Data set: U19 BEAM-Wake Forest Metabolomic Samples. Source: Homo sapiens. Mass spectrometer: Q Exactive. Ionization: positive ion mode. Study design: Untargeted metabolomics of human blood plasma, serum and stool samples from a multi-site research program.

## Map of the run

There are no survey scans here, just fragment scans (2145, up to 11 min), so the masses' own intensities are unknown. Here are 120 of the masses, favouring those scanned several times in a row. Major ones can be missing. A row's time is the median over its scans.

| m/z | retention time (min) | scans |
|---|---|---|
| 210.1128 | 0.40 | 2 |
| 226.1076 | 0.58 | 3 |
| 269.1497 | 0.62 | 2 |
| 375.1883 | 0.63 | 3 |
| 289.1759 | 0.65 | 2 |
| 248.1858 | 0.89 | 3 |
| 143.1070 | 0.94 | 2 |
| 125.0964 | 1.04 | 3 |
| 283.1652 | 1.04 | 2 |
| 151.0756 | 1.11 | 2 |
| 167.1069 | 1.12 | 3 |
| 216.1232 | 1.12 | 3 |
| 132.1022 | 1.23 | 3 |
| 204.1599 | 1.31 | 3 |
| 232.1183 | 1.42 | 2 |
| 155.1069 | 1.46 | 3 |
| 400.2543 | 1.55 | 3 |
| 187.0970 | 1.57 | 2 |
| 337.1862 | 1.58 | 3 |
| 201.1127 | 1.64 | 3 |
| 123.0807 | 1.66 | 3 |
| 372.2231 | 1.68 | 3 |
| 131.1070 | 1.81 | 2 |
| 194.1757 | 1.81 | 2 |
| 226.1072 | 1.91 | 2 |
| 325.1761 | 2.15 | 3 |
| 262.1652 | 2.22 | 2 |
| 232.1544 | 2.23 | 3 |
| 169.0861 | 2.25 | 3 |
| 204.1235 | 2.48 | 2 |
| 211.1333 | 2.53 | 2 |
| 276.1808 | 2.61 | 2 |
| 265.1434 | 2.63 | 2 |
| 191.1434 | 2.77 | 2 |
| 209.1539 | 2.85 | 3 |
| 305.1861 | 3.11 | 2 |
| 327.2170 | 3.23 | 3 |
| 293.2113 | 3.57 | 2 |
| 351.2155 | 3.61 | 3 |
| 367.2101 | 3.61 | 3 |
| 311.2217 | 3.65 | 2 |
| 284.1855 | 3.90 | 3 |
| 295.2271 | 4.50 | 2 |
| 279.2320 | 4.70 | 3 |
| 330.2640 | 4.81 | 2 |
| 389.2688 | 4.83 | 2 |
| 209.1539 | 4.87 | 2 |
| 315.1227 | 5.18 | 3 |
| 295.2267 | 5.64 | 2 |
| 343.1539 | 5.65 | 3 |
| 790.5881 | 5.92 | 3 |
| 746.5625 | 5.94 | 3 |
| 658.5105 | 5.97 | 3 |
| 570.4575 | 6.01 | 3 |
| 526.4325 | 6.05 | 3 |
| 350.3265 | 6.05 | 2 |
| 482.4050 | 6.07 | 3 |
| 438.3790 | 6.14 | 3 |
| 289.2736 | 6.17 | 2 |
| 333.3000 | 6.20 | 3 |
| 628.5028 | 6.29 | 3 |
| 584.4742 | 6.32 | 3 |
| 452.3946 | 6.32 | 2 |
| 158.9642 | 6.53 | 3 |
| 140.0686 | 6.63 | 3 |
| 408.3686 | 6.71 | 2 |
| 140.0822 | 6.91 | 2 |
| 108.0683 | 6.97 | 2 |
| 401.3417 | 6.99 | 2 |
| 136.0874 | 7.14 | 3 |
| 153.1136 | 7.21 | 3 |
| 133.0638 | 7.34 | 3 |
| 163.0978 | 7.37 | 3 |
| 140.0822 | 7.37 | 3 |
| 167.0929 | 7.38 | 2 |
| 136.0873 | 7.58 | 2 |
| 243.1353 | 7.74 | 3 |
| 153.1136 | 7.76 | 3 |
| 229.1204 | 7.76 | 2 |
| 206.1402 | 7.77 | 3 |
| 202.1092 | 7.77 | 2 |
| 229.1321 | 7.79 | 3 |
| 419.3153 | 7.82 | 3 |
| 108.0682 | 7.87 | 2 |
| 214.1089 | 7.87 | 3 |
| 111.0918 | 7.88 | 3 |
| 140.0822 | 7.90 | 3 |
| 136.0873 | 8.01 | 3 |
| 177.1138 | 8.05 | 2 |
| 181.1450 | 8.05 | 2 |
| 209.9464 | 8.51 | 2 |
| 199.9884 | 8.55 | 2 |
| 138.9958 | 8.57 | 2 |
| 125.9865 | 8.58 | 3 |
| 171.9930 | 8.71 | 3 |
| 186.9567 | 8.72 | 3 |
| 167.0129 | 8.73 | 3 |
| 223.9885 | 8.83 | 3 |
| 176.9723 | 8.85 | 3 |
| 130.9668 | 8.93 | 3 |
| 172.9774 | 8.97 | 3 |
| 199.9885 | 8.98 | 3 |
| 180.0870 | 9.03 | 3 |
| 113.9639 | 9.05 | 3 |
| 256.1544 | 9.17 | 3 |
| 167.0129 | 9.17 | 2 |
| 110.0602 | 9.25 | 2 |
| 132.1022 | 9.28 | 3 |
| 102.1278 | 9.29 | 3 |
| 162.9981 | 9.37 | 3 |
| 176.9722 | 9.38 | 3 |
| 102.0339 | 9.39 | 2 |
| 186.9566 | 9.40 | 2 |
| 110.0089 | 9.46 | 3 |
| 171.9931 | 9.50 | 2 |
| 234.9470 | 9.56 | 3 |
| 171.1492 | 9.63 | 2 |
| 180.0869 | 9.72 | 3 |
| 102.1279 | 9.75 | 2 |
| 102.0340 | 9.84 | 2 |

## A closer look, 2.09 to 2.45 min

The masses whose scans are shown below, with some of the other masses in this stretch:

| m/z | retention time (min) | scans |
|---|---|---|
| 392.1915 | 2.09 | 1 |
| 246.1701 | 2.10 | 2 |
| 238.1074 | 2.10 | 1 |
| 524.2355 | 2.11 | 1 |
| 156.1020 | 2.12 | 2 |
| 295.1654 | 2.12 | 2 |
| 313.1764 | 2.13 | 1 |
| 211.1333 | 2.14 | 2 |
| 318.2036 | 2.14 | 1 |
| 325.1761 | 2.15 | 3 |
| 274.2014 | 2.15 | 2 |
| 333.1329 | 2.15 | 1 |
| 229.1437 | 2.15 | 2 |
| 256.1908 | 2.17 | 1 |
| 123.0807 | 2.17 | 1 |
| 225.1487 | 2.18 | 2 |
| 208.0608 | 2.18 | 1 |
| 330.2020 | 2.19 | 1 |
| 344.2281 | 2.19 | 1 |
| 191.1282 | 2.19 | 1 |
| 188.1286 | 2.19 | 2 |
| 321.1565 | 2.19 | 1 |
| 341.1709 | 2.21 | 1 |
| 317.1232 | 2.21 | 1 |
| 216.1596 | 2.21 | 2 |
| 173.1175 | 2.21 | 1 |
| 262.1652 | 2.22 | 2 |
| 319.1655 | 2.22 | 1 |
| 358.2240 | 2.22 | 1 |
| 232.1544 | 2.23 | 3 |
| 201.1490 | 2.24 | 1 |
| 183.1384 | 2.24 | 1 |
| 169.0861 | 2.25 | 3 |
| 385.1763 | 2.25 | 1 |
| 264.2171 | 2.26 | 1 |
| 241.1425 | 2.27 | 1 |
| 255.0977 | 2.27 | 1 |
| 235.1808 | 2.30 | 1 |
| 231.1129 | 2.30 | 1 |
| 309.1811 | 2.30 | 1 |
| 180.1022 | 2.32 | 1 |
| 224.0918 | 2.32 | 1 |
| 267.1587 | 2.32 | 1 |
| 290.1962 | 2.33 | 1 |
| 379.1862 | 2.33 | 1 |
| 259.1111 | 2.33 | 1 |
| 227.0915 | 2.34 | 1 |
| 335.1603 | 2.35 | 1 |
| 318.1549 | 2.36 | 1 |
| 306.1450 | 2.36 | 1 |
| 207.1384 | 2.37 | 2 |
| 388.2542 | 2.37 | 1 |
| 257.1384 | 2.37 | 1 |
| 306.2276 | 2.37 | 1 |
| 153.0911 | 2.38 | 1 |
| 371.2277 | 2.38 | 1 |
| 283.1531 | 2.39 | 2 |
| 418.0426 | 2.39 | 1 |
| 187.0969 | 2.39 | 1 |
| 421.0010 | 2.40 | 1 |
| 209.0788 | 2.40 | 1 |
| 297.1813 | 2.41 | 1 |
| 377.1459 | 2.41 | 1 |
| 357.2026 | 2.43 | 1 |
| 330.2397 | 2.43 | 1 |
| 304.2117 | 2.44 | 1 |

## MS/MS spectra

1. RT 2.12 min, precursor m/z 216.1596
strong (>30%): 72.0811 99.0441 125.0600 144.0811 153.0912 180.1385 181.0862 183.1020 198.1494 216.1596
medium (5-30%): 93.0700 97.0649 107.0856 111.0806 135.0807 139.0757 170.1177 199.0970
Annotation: Ion C11H22NO3+, likely [M+H]+ of C11H21NO3; structure open.
Assigned peaks:
m/z 72.0811 C4H10N+
m/z 93.0700 C7H9+
m/z 97.0649 C6H9O+
m/z 99.0441 C5H7O2+
m/z 107.0856 C8H11+
m/z 111.0806 C7H11O+
m/z 135.0807 C9H11O+
m/z 139.0757 C8H11O2+
m/z 153.0912 C9H13O2+
m/z 170.1177 C9H16NO2+ (loss of C2H6O)
m/z 180.1385 C11H18NO+ (loss of 2 H2O)
m/z 198.1494 C11H20NO2+ (loss of H2O)
m/z 216.1596 C11H22NO3+ precursor

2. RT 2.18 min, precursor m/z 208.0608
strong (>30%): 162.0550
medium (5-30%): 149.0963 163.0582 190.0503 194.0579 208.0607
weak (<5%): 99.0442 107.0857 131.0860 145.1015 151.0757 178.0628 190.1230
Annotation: Ion C10H10NO4+, likely [M+H]+ of C10H9NO4; structure open.
Assigned peaks:
m/z 162.0550 C9H8NO2+ (loss of CH2O2)
m/z 190.0503 C10H8NO3+ (loss of H2O)
m/z 208.0607 C10H10NO4+ precursor

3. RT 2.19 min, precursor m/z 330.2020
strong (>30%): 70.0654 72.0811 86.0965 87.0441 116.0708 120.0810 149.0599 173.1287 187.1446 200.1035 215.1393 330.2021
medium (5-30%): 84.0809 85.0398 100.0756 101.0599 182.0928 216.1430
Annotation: Tentative composition C15H28N3O5+. Class: Carboxylic acids and derivatives.
Assigned peaks:
m/z 70.0654 C4H8N+
m/z 72.0811 C4H10N+
m/z 84.0809 C5H10N+
m/z 85.0398 C3H5N2O+
m/z 86.0965 C5H12N+
m/z 87.0441 C4H7O2+
m/z 100.0756 C5H10NO+
m/z 101.0599 C5H9O2+
m/z 116.0708 C5H10NO2+
m/z 120.0810 C8H10N+
m/z 149.0599 C9H9O2+
m/z 173.1287 C8H17N2O2+
m/z 182.0928 C8H12N3O2+
m/z 187.1446 C9H19N2O2+
m/z 200.1035 C8H14N3O3+
m/z 215.1393 C10H19N2O3+
m/z 330.2021 C15H28N3O5+ precursor
Chance of each structure for C15H27N3O5 [M+H]+:
0.19 Leu-Thr-Pro, CC(C)CC(N)C(=O)NC(C(=O)N1CCCC1C(=O)O)C(C)O
0.09 Ile-Thr-Pro, CCC(C)C(N)C(=O)NC(C(=O)N1CCCC1C(=O)O)C(C)O
0.08 Thr-Leu-Pro, CC(C)CC(NC(=O)C(N)C(C)O)C(=O)N1CCCC1C(=O)O
0.06 Thr-Ile-Pro, CCC(C)C(NC(=O)C(N)C(C)O)C(=O)N1CCCC1C(=O)O
0.58 other

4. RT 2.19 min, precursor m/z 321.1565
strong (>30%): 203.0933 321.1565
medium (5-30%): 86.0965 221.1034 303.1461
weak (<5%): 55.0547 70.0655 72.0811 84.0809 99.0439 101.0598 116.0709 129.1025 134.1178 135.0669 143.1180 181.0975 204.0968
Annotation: Mass differences fit H2O to 303.1461. Tentative formulas, best first: C15H21N4O4+ 0.73. Top candidate: [M+H]+ of C15H20N4O4. Under C15H21N4O4+: peaks explained: 303.1461 C15H19N4O3+, 221.1034 C10H13N4O2+, 203.0933 C10H11N4O+, 181.0975 C9H13N2O2+, 143.1180 C7H15N2O+, 135.0669 C6H7N4+, 134.1178 C6H16NO2+, 129.1025 C6H13N2O+, 116.0709 C5H10NO2+, 101.0598 C5H9O2+, 99.0439 C5H7O2+, 86.0965 C5H12N+, 84.0809 C5H10N+, 72.0811 C4H10N+, 70.0655 C4H8N+, 55.0547 C4H7+. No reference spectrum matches.

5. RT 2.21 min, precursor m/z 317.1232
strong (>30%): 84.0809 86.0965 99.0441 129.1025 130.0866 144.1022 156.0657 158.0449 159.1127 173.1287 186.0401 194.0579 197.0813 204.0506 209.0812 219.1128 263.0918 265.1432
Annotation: Mass differences fit 3 H2O to 263.0918. Low-mass fragments fit 159.1127 C7H15N2O2+, 158.0449 C6H8NO4+, 156.0657 C7H10NO3+, 144.1022 C7H14NO2+, 130.0866 C6H12NO2+, 129.1025 C6H13N2O+, 99.0441 C5H7O2+, 86.0965 C5H12N+, 84.0809 C5H10N+. Possible markers: 86.0965 (leucine or isoleucine immonium), 84.0809 (lysine or pipecolate immonium). No confident formula. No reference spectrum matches.

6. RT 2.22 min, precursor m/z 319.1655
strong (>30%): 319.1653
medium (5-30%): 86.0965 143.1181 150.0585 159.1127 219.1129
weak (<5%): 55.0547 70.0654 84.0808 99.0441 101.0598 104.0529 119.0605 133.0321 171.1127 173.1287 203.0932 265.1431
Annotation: Ion C17H23N2O4+, likely [M+H]+ of C17H22N2O4; structure open. A better scan would help confirm this.
Assigned peaks:
m/z 55.0547 C4H7+
m/z 70.0654 C4H8N+
m/z 84.0808 C5H10N+
m/z 86.0965 C5H12N+
m/z 99.0441 C5H7O2+
m/z 101.0598 C5H9O2+
m/z 119.0605 C7H7N2+
m/z 143.1181 C7H15N2O+
m/z 159.1127 C7H15N2O2+
m/z 171.1127 C8H15N2O2+
m/z 173.1287 C8H17N2O2+
m/z 219.1129 C12H15N2O2+
m/z 265.1431 C15H21O4+ (loss of C2H2N2)
m/z 319.1653 C17H23N2O4+ precursor

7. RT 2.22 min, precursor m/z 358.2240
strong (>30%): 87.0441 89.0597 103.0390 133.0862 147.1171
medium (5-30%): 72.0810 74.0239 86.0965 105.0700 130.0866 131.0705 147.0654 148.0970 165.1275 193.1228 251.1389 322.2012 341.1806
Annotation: Low-mass fragments fit 165.1275 C11H17O+, 148.0970 C6H14NO3+, 147.1171 C11H15+, 147.0654 C6H11O4+, 133.0862 C6H13O3+, 131.0705 C6H11O3+, 130.0866 C6H12NO2+, 105.0700 C8H9+, 103.0390 C4H7O3+, 89.0597 C4H9O2+, 87.0441 C4H7O2+, 86.0965 C5H12N+, 74.0239 C2H4NO2+, 72.0810 C4H10N+. Possible markers: 133.0862 (polyethylene glycol unit), 89.0597 (polyethylene glycol unit), 86.0965 (leucine or isoleucine immonium). No confident formula. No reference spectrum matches.

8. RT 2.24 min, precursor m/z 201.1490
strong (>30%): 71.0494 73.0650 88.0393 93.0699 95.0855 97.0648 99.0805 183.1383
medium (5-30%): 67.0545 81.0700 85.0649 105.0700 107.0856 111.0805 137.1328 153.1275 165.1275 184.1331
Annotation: Ion C11H21O3+, likely [M+H]+ of C11H20O3; structure open.
Assigned peaks:
m/z 67.0545 C5H7+
m/z 71.0494 C4H7O+
m/z 73.0650 C4H9O+
m/z 81.0700 C6H9+
m/z 85.0649 C5H9O+
m/z 93.0699 C7H9+
m/z 95.0855 C7H11+
m/z 97.0648 C6H9O+
m/z 99.0805 C6H11O+
m/z 105.0700 C8H9+
m/z 107.0856 C8H11+
m/z 111.0805 C7H11O+ (loss of C4H10O2)
m/z 137.1328 C10H17+ (loss of CH2O2 + H2O)
m/z 153.1275 C10H17O+ (loss of CH4O2)
m/z 165.1275 C11H17O+ (loss of 2 H2O)
m/z 183.1383 C11H19O2+ (loss of H2O)

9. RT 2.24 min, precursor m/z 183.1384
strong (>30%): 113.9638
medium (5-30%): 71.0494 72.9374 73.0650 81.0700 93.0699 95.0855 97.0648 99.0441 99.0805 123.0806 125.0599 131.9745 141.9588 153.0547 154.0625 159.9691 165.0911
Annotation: Comes out with scan 8, and together they fit one molecule, C11H20O3, as [M+H]+ there and [M+H-H2O]+ here. The ion is then C11H19O2+.

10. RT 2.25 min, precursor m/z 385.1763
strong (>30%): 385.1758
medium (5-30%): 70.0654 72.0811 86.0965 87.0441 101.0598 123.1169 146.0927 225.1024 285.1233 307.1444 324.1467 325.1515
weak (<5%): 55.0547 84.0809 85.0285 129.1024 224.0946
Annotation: Tentative formulas, best first: C21H25N2O5+ 0.69. Top candidate: [M+H]+ of C21H24N2O5. Under C21H25N2O5+: fragments: 307.1444 C19H19N2O2+, 285.1233 C16H17N2O3+, 225.1024 C14H13N2O+, 129.1024 C6H13N2O+, 123.1169 C9H15+, 101.0598 C5H9O2+, 87.0441 C4H7O2+, 86.0965 C5H12N+, 85.0285 C4H5O2+, 84.0809 C5H10N+, 72.0811 C4H10N+, 70.0654 C4H8N+, 55.0547 C4H7+. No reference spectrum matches.

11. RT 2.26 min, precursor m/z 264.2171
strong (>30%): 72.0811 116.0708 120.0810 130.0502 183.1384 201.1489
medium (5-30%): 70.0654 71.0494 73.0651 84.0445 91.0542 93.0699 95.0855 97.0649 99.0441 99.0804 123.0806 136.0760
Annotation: Tentative composition C13H30NO4+.
Assigned peaks:
m/z 71.0494 C4H7O+
m/z 73.0651 C4H9O+
m/z 91.0542 C7H7+
m/z 93.0699 C7H9+
m/z 95.0855 C7H11+
m/z 97.0649 C6H9O+
m/z 99.0441 C5H7O2+
m/z 99.0804 C6H11O+
m/z 123.0806 C8H11O+
m/z 183.1384 C11H19O2+
m/z 201.1489 C11H21O3+

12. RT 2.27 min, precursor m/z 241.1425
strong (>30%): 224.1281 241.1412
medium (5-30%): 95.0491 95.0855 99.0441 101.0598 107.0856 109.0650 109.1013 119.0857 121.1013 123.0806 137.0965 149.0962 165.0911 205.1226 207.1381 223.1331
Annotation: Mass differences fit H2O to 223.1331, 2 H2O to 205.1226, C5H8O4 to 109.1013, C6H10O4 to 95.0855. Low-mass fragments fit 149.0962 C10H13O+, 137.0965 C9H13O+, 123.0806 C8H11O+, 121.1013 C9H13+, 119.0857 C9H11+, 109.1013 C8H13+, 109.0650 C7H9O+, 107.0856 C8H11+, 101.0598 C5H9O2+, 99.0441 C5H7O2+, 95.0855 C7H11+, 95.0491 C6H7O+. No confident formula. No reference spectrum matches.

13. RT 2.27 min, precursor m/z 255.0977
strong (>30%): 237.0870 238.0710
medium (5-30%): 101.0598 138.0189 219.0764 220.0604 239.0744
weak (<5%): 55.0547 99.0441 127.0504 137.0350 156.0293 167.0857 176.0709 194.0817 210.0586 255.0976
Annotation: Ion formula C11H15N2O5+; adduct and structure open.
Assigned peaks:
m/z 55.0547 C4H7+
m/z 99.0441 C5H7O2+
m/z 101.0598 C5H9O2+
m/z 138.0189 C6H4NO3+
m/z 194.0817 C10H12NO3+ (loss of CH3NO2)
m/z 219.0764 C11H11N2O3+ (loss of 2 H2O)
m/z 220.0604 C11H10NO4+ (loss of H2O + NH3)
m/z 237.0870 C11H13N2O4+ (loss of H2O)
m/z 238.0710 C11H12NO5+ (loss of NH3)
m/z 255.0976 C11H15N2O5+ precursor

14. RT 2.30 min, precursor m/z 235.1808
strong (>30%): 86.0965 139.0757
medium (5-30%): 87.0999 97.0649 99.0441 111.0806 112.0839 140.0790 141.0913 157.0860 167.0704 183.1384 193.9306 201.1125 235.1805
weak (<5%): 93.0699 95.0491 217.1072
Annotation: Ion C14H23N2O+, likely [M+H]+ of C14H22N2O; structure open.
Assigned peaks:
m/z 86.0965 C5H12N+
m/z 93.0699 C7H9+
m/z 95.0491 C6H7O+
m/z 97.0649 C6H9O+
m/z 111.0806 C7H11O+
m/z 235.1805 C14H23N2O+ precursor

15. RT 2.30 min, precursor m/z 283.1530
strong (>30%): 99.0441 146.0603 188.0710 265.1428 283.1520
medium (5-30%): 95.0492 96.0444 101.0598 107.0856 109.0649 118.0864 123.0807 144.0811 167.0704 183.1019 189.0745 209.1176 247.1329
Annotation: Tentative composition C13H24NaO5+. A better scan would help confirm this.

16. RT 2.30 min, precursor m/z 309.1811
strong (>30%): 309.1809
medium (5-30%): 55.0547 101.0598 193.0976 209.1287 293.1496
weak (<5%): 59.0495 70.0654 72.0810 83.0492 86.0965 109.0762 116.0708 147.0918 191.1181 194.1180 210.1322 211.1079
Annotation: Tentative composition C16H25N2O4+.
Assigned peaks:
m/z 55.0547 C4H7+
m/z 70.0654 C4H8N+
m/z 72.0810 C4H10N+
m/z 83.0492 C5H7O+
m/z 86.0965 C5H12N+
m/z 101.0598 C5H9O2+
m/z 109.0762 C6H9N2+
m/z 116.0708 C5H10NO2+
m/z 147.0918 C9H11N2+
m/z 191.1181 C11H15N2O+
m/z 193.0976 C10H13N2O2+
m/z 194.1180 C11H16NO2+
m/z 209.1287 C11H17N2O2+
m/z 211.1079 C10H15N2O3+ (loss of C6H10O)
m/z 293.1496 C15H21N2O4+ (loss of CH4)
m/z 309.1809 C16H25N2O4+ precursor

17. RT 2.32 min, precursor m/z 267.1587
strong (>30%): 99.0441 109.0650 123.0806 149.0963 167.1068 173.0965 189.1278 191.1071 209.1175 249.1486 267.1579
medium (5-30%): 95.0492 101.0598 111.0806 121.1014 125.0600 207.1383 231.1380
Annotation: Mass differences fit H2O to 249.1486, 2 H2O to 231.1380, C2H4O2 to 207.1383, C6H10O4 to 121.1014. Low-mass fragments fit 149.0963 C10H13O+, 125.0600 C7H9O2+, 123.0806 C8H11O+, 121.1014 C9H13+, 111.0806 C7H11O+, 109.0650 C7H9O+, 101.0598 C5H9O2+, 99.0441 C5H7O2+, 95.0492 C6H7O+. No confident formula. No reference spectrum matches.

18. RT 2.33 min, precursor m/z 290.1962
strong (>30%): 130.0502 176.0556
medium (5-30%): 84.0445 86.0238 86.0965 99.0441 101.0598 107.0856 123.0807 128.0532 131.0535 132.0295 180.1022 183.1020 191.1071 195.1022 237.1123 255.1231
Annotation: Tentative composition C14H28NO5+. A better scan would help confirm this.
Assigned peaks:
m/z 84.0445 C4H6NO+
m/z 86.0238 C3H4NO2+
m/z 86.0965 C5H12N+
m/z 99.0441 C5H7O2+
m/z 101.0598 C5H9O2+
m/z 107.0856 C8H11+
m/z 123.0807 C8H11O+
m/z 130.0502 C5H8NO3+
m/z 132.0295 C4H6NO4+
m/z 176.0556 C6H10NO5+
m/z 191.1071 C12H15O2+
m/z 195.1022 C11H15O3+

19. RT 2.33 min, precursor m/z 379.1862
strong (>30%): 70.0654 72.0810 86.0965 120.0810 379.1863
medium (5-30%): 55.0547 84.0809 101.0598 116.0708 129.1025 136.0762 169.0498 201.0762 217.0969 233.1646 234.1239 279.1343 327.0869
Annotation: Tentative formulas, best first: C19H27N2O6+ 0.58. Top candidate: [M+H]+ of C19H26N2O6. Under C19H27N2O6+: fragments: 279.1343 C14H19N2O4+, 233.1646 C14H21N2O+, 217.0969 C12H13N2O2+, 201.0762 C9H13O5+, 169.0498 C8H9O4+, 136.0762 C8H10NO+, 129.1025 C6H13N2O+, 120.0810 C8H10N+, 116.0708 C5H10NO2+, 101.0598 C5H9O2+, 86.0965 C5H12N+, 84.0809 C5H10N+, 72.0810 C4H10N+, 70.0654 C4H8N+, 55.0547 C4H7+. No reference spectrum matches.

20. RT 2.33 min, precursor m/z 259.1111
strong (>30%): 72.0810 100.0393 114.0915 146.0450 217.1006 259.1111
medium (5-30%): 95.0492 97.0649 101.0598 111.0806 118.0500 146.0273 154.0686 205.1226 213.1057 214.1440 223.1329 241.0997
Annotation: Mass differences fit H2O to 241.0997, C2H2O to 217.1006, CH2O2 to 213.1057. Low-mass fragments fit 118.0500 C4H8NO3+, 114.0915 C6H12NO+, 111.0806 C7H11O+, 101.0598 C5H9O2+, 100.0393 C4H6NO2+, 97.0649 C6H9O+, 95.0492 C6H7O+, 72.0810 C4H10N+. No confident formula. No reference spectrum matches.

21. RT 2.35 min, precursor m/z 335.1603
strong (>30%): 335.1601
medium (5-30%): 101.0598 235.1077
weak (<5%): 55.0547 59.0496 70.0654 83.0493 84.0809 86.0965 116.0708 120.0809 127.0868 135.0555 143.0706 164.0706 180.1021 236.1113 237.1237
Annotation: Tentative composition C17H23N2O5+. This ion alone may not settle the call.
Assigned peaks:
m/z 55.0547 C4H7+
m/z 70.0654 C4H8N+
m/z 83.0493 C5H7O+
m/z 86.0965 C5H12N+
m/z 101.0598 C5H9O2+
m/z 120.0809 C8H10N+
m/z 127.0868 C6H11N2O+
m/z 135.0555 C7H7N2O+
m/z 164.0706 C9H10NO2+
m/z 180.1021 C10H14NO2+
m/z 235.1077 C12H15N2O3+
m/z 237.1237 C12H17N2O3+ (loss of C5H6O2)
m/z 335.1601 C17H23N2O5+ precursor

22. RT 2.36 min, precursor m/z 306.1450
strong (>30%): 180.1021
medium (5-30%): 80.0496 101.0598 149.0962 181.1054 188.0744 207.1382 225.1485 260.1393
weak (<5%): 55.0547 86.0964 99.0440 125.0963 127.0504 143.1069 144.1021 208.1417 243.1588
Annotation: Tentative composition C15H20N3O4+.
Assigned peaks:
m/z 55.0547 C4H7+
m/z 80.0496 C5H6N+
m/z 99.0440 C5H7O2+
m/z 101.0598 C5H9O2+
m/z 125.0963 C8H13O+
m/z 127.0504 C5H7N2O2+
m/z 143.1069 C8H15O2+
m/z 149.0962 C10H13O+
m/z 180.1021 C10H14NO2+
m/z 207.1382 C13H19O2+ (loss of C2HN3O2)
m/z 260.1393 C14H18N3O2+ (loss of CH2O2)
Chance of each structure for C15H19N3O4 [M+H]+:
0.12 Cc1cn(C2CC(Cn3cccc3)C(CO)O2)c(=O)[nH]c1=O (in silico)
0.88 other

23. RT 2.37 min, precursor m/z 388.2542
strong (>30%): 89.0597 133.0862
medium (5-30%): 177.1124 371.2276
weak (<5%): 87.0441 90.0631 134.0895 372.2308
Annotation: Tentatively Octaethylene glycol, OCCOCCOCCOCCOCCOCCOCCOCCO (C16H34O9, [M+NH4]+). Class: Organooxygen compounds.
Assigned peaks:
m/z 89.0597 C4H9O2+
m/z 133.0862 C6H13O3+
m/z 177.1124 C8H17O4+
m/z 371.2276 C16H35O9+ (loss of NH3)
Chance of each structure for C16H34O9 [M+NH4]+:
0.67 Octaethylene glycol, OCCOCCOCCOCCOCCOCCOCCOCCO
0.33 other

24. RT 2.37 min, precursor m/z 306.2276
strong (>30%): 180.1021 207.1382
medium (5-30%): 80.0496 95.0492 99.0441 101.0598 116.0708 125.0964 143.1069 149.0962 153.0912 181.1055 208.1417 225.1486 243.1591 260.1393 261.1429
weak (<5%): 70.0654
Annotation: Tentative composition C15H32NO5+. A better scan would help confirm this.

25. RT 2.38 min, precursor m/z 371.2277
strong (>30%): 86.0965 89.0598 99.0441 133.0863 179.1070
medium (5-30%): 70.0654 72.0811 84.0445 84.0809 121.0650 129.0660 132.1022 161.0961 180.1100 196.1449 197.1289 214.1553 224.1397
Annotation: Comes out with scan 23, and together they fit one molecule, C16H34O9, as [M+NH4]+ there and [M+H]+ here. Without that clue: Low-mass fragments fit 133.0863 C6H13O3+, 132.1022 C6H14NO2+, 129.0660 C5H9N2O2+, 121.0650 C8H9O+, 99.0441 C5H7O2+, 89.0598 C4H9O2+, 86.0965 C5H12N+, 84.0809 C5H10N+, 84.0445 C4H6NO+, 72.0811 C4H10N+, 70.0654 C4H8N+. Possible markers: 133.0863 (polyethylene glycol unit), 89.0598 (polyethylene glycol unit), 86.0965 (leucine or isoleucine immonium). No confident formula. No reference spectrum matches.

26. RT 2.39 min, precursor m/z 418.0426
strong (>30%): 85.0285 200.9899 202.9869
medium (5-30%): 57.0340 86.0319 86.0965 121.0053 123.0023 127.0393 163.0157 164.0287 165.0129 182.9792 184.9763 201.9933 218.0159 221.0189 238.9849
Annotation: Low-mass fragments fit 127.0393 C6H7O3+, 86.0965 C5H12N+, 85.0285 C4H5O2+, 57.0340 C3H5O+. No confident formula. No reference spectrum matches.

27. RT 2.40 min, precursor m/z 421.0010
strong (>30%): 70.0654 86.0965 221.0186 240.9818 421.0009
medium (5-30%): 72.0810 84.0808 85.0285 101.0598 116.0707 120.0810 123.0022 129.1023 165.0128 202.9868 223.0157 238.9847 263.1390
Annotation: Low-mass fragments fit 129.1023 C6H13N2O+, 120.0810 C8H10N+, 116.0707 C5H10NO2+, 101.0598 C5H9O2+, 86.0965 C5H12N+, 85.0285 C4H5O2+, 84.0808 C5H10N+, 72.0810 C4H10N+, 70.0654 C4H8N+. Possible markers: 120.0810 (phenylalanine immonium), 86.0965 (leucine or isoleucine immonium), 84.0808 (lysine or pipecolate immonium). No confident formula. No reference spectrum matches.

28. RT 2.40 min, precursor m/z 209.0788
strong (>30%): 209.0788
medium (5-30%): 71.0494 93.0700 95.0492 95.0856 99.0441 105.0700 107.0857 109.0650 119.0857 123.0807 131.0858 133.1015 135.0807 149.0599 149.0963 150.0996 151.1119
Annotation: Low-mass fragments fit 123.0807 C8H11O+, 109.0650 C7H9O+, 107.0857 C8H11+, 99.0441 C5H7O2+, 95.0856 C7H11+, 95.0492 C6H7O+, 93.0700 C7H9+, 71.0494 C4H7O+. No confident formula. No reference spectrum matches.

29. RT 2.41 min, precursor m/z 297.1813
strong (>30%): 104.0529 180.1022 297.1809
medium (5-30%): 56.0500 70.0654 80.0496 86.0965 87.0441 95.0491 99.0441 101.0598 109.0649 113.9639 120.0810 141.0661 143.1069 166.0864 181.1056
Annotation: Tentative composition C15H25N2O4+.
Assigned peaks:
m/z 56.0500 C3H6N+
m/z 70.0654 C4H8N+
m/z 80.0496 C5H6N+
m/z 86.0965 C5H12N+
m/z 87.0441 C4H7O2+
m/z 95.0491 C6H7O+
m/z 99.0441 C5H7O2+
m/z 101.0598 C5H9O2+
m/z 109.0649 C7H9O+
m/z 120.0810 C8H10N+
m/z 141.0661 C6H9N2O2+
m/z 143.1069 C8H15O2+
m/z 166.0864 C9H12NO2+
m/z 180.1022 C10H14NO2+
m/z 297.1809 C15H25N2O4+ precursor

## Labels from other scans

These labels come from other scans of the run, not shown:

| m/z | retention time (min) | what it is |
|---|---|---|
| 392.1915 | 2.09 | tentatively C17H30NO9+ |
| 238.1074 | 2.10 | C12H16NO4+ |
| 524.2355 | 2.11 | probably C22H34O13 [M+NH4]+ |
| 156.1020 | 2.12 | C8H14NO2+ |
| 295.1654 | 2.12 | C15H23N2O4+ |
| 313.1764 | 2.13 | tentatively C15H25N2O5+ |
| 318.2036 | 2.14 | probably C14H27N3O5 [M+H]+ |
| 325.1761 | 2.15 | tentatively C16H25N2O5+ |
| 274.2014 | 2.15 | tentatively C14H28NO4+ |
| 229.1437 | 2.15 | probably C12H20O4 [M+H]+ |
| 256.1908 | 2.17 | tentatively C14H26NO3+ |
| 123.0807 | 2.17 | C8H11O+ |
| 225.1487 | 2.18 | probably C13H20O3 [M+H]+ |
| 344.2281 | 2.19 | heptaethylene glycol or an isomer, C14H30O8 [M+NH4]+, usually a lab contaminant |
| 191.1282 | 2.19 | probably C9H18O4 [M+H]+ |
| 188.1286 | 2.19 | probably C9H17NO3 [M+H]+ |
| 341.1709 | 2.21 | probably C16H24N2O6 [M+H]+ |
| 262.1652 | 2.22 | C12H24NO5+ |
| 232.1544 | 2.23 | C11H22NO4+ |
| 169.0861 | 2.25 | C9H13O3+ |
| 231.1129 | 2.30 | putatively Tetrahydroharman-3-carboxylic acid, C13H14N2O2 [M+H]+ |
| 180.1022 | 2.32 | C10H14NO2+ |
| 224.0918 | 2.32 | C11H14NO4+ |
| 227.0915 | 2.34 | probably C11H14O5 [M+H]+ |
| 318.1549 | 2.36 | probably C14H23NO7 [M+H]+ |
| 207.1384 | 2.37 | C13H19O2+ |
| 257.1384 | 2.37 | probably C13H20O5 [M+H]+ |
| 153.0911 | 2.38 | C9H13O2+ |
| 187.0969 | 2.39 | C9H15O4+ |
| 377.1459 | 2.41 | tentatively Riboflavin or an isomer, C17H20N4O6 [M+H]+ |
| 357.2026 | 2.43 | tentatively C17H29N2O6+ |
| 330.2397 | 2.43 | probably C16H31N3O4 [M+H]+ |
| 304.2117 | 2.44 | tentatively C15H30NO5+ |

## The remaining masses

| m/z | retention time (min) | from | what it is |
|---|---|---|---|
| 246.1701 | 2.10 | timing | probably [M+NH4]+ of the molecule that gives 229.1437 (C12H20O4) |
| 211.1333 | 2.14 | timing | probably [M+H-H2O]+ of the molecule that gives 229.1437 (C12H20O4) |
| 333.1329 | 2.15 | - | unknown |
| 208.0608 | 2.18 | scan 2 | probably C10H9NO4 [M+H]+ |
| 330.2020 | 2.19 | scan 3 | tentatively C15H28N3O5+ |
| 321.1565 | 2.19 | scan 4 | unknown |
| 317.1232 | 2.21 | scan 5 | unknown |
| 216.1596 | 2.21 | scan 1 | probably C11H21NO3 [M+H]+ |
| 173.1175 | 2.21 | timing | probably [M+H-H2O]+ of the molecule that gives 191.1282 (C9H18O4) |
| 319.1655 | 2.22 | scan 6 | probably C17H22N2O4 [M+H]+ |
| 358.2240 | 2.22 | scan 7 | unknown |
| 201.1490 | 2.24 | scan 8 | probably C11H20O3 [M+H]+ |
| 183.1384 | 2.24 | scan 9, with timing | probably [M+H-H2O]+ of the molecule that gives 201.1490 (C11H20O3) |
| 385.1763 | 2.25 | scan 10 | unknown |
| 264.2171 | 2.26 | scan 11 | tentatively C13H30NO4+ |
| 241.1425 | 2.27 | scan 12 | unknown |
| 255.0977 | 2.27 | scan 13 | C11H15N2O5+ |
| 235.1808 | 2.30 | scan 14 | probably C14H22N2O [M+H]+ |
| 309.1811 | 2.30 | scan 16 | tentatively C16H25N2O4+ |
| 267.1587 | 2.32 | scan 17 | unknown |
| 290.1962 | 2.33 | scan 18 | tentatively C14H28NO5+ |
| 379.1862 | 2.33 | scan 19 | unknown |
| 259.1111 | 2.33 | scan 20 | unknown |
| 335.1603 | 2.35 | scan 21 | tentatively C17H23N2O5+ |
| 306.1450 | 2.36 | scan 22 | tentatively C15H20N3O4+ |
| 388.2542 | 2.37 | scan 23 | tentatively Octaethylene glycol, C16H34O9 [M+NH4]+, usually a lab contaminant |
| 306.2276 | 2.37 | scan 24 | tentatively C15H32NO5+ |
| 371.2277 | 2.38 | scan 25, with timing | probably [M+H]+ of the molecule that gives 388.2542 (tentatively Octaethylene glycol), usually a lab contaminant |
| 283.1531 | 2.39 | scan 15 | tentatively C13H24NaO5+ |
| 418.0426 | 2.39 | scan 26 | unknown |
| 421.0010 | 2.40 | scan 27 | unknown |
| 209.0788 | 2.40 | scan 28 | unknown |
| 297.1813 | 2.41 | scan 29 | tentatively C15H25N2O4+ |

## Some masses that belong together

- At 2.15 min, 3 masses probably come from one molecule, C12H20O4: 229.1437 [M+H]+, 246.1701 [M+NH4]+ and 211.1333 [M+H-H2O]+.
- At 2.19 min, 2 masses probably come from one molecule, C9H18O4: 191.1282 [M+H]+ and 173.1175 [M+H-H2O]+.
- At 2.24 min, 2 masses probably come from one molecule, C11H20O3: 201.1490 [M+H]+ and 183.1384 [M+H-H2O]+.
- At 2.37 min, 2 masses probably come from one molecule, tentatively Octaethylene glycol (C16H34O9), usually a lab contaminant: 388.2542 [M+NH4]+ and 371.2277 [M+H]+.